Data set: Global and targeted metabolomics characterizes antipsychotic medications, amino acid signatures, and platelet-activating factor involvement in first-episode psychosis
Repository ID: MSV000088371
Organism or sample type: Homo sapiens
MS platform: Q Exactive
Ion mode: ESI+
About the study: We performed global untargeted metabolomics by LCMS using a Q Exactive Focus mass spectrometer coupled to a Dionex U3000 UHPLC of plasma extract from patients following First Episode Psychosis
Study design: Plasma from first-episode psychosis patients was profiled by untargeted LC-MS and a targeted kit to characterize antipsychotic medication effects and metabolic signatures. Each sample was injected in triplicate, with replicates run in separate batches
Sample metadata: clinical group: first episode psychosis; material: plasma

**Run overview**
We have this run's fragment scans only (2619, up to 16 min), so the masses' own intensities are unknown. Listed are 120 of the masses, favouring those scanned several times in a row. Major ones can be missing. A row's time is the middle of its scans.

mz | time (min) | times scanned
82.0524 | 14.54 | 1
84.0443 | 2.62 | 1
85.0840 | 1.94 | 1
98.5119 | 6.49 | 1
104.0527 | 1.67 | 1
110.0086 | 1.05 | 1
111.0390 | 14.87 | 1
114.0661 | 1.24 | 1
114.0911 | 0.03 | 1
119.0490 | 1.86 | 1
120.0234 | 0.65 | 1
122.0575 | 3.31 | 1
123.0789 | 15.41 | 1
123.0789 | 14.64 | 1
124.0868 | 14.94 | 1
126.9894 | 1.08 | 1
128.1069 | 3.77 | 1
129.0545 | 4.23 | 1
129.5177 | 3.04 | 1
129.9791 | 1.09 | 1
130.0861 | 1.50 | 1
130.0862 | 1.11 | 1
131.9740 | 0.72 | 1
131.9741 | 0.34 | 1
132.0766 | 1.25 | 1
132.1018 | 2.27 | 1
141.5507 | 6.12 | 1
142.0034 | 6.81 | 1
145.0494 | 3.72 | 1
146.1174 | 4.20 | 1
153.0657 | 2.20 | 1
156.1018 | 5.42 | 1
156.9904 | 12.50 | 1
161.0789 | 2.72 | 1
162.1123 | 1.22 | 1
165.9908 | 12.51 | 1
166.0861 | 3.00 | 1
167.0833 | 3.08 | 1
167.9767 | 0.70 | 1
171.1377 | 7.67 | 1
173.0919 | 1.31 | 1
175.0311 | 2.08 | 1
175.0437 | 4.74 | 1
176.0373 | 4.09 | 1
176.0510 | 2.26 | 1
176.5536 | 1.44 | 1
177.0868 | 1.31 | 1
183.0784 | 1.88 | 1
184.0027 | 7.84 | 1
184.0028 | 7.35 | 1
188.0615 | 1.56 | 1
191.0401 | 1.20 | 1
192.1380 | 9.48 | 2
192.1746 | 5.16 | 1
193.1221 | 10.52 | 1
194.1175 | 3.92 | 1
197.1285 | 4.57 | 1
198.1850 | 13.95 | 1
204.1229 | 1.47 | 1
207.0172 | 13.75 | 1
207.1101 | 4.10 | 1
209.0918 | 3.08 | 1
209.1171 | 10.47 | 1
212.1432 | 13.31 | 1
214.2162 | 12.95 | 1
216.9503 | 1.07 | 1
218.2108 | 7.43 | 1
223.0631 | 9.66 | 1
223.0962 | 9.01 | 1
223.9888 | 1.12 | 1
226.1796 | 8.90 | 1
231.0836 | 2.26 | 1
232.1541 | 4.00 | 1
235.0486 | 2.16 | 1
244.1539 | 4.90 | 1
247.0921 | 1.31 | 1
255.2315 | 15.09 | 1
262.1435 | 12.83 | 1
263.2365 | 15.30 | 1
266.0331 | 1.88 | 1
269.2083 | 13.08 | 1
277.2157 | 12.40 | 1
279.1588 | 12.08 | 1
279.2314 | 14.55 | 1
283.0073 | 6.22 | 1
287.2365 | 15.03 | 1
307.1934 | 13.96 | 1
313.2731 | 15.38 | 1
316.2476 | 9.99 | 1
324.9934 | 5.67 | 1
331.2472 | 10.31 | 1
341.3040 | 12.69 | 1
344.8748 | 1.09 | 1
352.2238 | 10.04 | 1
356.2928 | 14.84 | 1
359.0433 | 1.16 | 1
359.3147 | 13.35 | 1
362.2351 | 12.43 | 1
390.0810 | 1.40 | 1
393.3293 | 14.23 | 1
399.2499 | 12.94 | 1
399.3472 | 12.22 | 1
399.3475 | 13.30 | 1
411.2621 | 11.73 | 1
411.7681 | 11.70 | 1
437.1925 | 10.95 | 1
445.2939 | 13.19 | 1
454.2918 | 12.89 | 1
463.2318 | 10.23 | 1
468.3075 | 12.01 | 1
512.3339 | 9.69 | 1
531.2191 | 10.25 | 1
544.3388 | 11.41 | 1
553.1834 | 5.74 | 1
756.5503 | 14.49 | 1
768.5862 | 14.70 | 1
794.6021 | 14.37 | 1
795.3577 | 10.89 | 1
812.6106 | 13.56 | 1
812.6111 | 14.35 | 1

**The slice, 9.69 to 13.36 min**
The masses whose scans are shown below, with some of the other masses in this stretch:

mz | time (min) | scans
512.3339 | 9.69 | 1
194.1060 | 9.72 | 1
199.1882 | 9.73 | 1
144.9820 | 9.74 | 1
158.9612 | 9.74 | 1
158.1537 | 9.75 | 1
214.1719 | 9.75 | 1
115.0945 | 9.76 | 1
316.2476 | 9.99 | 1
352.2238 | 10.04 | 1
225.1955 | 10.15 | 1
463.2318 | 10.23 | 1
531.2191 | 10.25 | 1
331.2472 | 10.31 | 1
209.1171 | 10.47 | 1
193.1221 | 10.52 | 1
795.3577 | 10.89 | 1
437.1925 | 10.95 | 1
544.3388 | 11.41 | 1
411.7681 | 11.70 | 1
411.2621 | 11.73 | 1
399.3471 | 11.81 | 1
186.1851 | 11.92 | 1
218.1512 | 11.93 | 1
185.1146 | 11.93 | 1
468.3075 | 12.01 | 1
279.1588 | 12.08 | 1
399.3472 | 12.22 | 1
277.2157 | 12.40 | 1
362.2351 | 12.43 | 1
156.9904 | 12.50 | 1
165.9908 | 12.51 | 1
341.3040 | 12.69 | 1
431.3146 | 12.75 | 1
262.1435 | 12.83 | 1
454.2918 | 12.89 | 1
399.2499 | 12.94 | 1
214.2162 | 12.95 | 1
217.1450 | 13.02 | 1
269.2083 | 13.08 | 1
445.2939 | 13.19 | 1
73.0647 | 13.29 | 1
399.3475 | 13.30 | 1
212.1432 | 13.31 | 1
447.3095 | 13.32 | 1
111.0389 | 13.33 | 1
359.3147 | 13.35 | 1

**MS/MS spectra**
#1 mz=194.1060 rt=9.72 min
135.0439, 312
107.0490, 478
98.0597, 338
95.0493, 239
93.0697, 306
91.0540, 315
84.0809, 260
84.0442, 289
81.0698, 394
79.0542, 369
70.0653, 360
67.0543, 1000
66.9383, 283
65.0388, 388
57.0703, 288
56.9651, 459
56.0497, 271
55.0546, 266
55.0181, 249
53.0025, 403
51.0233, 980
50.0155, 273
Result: By mass alone: 84.0809 C5H10N+, 70.0653 C4H8N+, 57.0703 C4H9+, 56.0497 C3H6N+, 55.0546 C4H7+. Commonly read as 84.0809 (lysine or pipecolate immonium), 70.0653 (proline immonium), though other structures fit. Formula: undetermined. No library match.

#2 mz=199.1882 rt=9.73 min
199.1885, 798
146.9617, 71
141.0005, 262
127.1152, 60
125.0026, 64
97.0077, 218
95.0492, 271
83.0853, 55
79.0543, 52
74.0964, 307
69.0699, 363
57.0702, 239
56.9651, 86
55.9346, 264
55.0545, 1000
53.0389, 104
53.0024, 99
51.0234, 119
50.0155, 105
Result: C12H24NO+; most likely C12H23NO as [M+H]+. No structure assigned. What was isolated is the M+1 isotope of that ion.

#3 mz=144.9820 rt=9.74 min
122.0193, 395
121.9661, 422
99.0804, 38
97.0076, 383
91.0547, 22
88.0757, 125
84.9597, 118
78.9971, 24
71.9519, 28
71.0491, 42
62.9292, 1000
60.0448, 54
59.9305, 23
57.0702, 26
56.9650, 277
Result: Reads as inorganic or metal-containing ion. This scan alone may not settle the call.

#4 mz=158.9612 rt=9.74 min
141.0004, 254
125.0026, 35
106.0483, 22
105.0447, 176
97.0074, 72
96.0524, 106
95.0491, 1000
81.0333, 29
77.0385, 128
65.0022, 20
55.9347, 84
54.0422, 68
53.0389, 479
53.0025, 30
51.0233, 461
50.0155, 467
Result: Formula: undetermined. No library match.

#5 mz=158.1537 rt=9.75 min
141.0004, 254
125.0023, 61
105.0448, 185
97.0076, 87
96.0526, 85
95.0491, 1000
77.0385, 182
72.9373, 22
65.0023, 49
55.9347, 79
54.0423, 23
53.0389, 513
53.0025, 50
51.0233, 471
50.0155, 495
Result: Tentative composition C9H20NO+. The call may need more than this one scan.

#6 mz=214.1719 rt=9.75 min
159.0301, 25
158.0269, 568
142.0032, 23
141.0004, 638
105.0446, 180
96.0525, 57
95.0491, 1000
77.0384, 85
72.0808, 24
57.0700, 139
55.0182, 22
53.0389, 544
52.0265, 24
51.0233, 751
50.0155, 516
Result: Formula: undetermined. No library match.

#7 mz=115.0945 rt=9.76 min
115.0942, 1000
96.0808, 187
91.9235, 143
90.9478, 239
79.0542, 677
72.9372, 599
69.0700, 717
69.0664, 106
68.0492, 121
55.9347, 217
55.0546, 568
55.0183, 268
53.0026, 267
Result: Tentatively Caprolactam, OC1=NCCCCC1 (C6H11NO, [M+H]+). What was isolated is the M+1 isotope of that ion.

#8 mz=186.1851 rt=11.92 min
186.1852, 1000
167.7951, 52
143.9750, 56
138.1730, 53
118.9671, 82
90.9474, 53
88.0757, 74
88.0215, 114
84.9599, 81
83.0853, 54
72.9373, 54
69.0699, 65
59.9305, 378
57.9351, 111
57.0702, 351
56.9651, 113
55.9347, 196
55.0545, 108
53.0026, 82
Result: Composition C11H24NO+; not identified further. This scan alone may not settle the call.

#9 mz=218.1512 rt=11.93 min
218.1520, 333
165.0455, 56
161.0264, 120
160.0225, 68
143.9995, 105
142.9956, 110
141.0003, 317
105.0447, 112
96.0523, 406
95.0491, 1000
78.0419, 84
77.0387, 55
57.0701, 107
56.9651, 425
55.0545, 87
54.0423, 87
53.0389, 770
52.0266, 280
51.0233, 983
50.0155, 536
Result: C12H21NNaO+; most likely C12H21NO as [M+Na]+. No structure assigned. Another ion of the same compound would help confirm this.
Fragment ions:
218.1520 precursor
95.0491 C6H7O+
77.0387 C6H5+
57.0701 C4H9+
55.0545 C4H7+
53.0389 C4H5+
51.0233 C4H3+
50.0155 C4H2+•

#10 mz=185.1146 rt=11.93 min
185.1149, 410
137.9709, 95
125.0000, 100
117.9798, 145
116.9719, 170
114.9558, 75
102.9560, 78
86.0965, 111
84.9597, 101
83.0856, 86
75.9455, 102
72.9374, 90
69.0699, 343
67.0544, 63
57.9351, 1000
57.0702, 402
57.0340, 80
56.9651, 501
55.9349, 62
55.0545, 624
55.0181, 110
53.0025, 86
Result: By mass alone: 57.0702 C4H9+. Formula: undetermined. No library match.

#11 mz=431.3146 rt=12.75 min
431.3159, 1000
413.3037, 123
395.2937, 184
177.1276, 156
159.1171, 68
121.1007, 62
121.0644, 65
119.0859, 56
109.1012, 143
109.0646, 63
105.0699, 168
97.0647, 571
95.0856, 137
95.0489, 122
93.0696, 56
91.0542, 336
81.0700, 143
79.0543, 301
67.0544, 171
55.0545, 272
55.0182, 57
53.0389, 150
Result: Tentatively CC(CCCC(C)C1CCC2C3C(O)CC4=CC(=O)CCC4(C)C3CCC12C)C(=O)O or a related isomer (C27H42O4, [M+H]+). Likely class: Steroids and steroid derivatives.
Fragment ions:
431.3159 precursor
413.3037 C27H41O3+ (loss of H2O)
395.2937 C27H39O2+ (loss of 2 H2O)
177.1276 C12H17O+
159.1171 C12H15+
121.1007 C9H13+
121.0644 C8H9O+
119.0859 C9H11+
109.1012 C8H13+
109.0646 C7H9O+
105.0699 C8H9+
97.0647 C6H9O+
95.0856 C7H11+
95.0489 C6H7O+
93.0696 C7H9+
91.0542 C7H7+
81.0700 C6H9+
79.0543 C6H7+
67.0544 C5H7+
55.0545 C4H7+
55.0182 C3H3O+
53.0389 C4H5+
Possible structures for C27H42O4 [M+H]+ (probability):
0.28 CC(CCCC(C)C1CCC2C3C(O)CC4=CC(=O)CCC4(C)C3CCC12C)C(=O)O
0.04 Cryptogenin, CC(CO)CCC(=O)C(C)C1C(=O)CC2C3CC=C4CC(O)CCC4(C)C3CCC21C
0.04 CC(CCCC(C)C1(O)CCC2C3CCC4=CC(=O)CCC4(C)C3CCC21C)C(=O)O
0.03 CC(CCCC(C)C1C(O)CC2C3CC=C4CC(=O)CCC4(C)C3CCC21C)C(=O)O
0.61 not listed

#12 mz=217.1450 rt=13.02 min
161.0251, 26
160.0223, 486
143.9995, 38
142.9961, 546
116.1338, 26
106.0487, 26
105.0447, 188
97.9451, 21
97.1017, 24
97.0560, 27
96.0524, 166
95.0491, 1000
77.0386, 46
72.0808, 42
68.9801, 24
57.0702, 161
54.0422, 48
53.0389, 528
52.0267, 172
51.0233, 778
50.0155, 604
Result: By mass alone: 105.0447 C6H5N2+, 57.0702 C4H9+, 53.0389 C4H5+. Formula: undetermined. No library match.

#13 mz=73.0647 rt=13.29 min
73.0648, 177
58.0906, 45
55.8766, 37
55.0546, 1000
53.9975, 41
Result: C4H9O+; most likely C4H8O as [M+H]+. No structure assigned. Likely class: Organooxygen compounds.
Fragment ions:
73.0648 precursor
55.0546 C4H7+ (loss of H2O)
Possible structures for C4H8O [M+H]+ (probability):
0.13 2-methylpropanal, CC(C)C=O
0.13 3-Buten-1-ol, C=CCCO
0.10 Cyclobutanol, OC1CCC1
0.08 Butanone, CCC(C)=O
0.03 Cyclopropylmethanol, OCC1CC1
0.53 not listed

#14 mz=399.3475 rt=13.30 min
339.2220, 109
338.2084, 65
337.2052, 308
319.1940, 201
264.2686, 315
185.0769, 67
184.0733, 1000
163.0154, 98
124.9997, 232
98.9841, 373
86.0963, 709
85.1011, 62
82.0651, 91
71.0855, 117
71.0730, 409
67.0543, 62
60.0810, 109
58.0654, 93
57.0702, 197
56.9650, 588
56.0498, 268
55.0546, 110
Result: By mass alone: 86.0963 C5H12N+, 85.1011 C6H13+, 82.0651 C5H8N+, 71.0855 C5H11+, 67.0543 C5H7+, 60.0810 C3H10N+, 58.0654 C3H8N+, 57.0702 C4H9+, 56.0498 C3H6N+, 55.0546 C4H7+. Formula: undetermined. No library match.

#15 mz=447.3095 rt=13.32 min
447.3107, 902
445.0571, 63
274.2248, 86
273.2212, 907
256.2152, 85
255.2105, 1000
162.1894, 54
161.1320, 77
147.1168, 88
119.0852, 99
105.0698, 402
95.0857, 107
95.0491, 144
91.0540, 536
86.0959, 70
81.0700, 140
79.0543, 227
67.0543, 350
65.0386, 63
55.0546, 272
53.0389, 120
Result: C27H43O5+; most likely C27H42O5 as [M+H]+. No structure assigned.
Fragment ions:
447.3107 precursor
273.2212 C19H29O+
255.2105 C19H27+
161.1320 C12H17+
147.1168 C11H15+
119.0852 C9H11+
105.0698 C8H9+
95.0857 C7H11+
95.0491 C6H7O+
91.0540 C7H7+
81.0700 C6H9+
79.0543 C6H7+
67.0543 C5H7+
65.0386 C5H5+
55.0546 C4H7+
53.0389 C4H5+
Possible structures for C27H42O5 [M+H]+ (probability):
0.15 CC1COC2(OC3CC4C5CCC6CC(O)CCC6(C)C5CCC4(C)C3C2C)C(O)C1=O
0.06 CC1C2C(CC3C4CCC5CC(O)CCC5(C)C4CCC32C)OC12CCC(C(=O)O)CO2 (in silico)
0.79 not listed

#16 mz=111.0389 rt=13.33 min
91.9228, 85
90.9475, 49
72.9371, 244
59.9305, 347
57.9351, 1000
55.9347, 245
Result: Reads as inorganic or metal-containing ion.

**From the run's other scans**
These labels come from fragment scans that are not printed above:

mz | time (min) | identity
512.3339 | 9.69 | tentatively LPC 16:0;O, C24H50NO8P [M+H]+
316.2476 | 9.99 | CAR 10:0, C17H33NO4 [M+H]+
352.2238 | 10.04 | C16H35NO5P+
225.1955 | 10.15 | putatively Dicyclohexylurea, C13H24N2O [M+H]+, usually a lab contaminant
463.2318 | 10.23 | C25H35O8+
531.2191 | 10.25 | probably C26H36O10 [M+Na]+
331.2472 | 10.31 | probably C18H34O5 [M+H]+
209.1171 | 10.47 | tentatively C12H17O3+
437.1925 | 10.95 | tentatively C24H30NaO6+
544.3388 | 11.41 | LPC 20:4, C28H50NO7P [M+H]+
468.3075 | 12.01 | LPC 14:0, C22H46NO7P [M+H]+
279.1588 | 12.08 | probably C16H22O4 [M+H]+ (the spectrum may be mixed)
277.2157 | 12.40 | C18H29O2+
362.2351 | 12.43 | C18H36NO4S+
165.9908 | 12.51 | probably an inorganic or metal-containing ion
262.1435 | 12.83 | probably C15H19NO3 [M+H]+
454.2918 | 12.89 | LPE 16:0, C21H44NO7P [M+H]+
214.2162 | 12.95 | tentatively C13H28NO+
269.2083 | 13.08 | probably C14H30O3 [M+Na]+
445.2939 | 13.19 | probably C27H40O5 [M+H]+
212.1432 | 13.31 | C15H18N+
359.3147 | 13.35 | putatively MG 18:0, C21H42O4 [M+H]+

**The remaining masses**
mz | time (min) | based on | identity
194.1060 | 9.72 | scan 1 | unlabelled
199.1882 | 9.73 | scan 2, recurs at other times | perhaps an isotope peak of C12H24NO+ (perhaps background, or a peak's tail)
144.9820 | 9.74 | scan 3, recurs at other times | probably an inorganic or metal-containing ion (perhaps background, or a peak's tail)
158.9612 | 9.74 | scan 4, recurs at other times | unlabelled (perhaps background, or a peak's tail)
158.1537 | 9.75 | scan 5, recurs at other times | tentatively C9H20NO+ (perhaps background, or a peak's tail)
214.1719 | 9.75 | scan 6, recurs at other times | unlabelled (perhaps background, or a peak's tail)
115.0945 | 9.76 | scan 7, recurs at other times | perhaps an isotope peak of C6H12NO+ (perhaps background, or a peak's tail)
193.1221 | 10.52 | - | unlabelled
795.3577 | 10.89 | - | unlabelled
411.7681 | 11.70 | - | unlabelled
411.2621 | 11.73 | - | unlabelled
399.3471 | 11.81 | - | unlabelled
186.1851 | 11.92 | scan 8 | probably C11H24NO+
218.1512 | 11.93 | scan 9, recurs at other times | probably C12H21NO [M+Na]+ (perhaps background, or a peak's tail)
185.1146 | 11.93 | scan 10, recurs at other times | unlabelled (perhaps background, or a peak's tail)
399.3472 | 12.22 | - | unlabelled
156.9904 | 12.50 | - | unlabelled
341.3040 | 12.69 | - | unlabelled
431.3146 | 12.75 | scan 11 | tentatively CC(CCCC(C)C1CCC2C3C(O)CC4=CC(=O)CCC4(C)C3CCC12C)C(=O)O or an isomer, C27H42O4 [M+H]+
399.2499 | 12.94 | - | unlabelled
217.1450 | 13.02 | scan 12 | unlabelled
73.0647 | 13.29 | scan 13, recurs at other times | probably C4H8O [M+H]+ (perhaps background, or a peak's tail)
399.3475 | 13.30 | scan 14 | unlabelled
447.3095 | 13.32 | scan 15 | probably C27H42O5 [M+H]+
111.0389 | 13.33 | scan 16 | probably an inorganic or metal-containing ion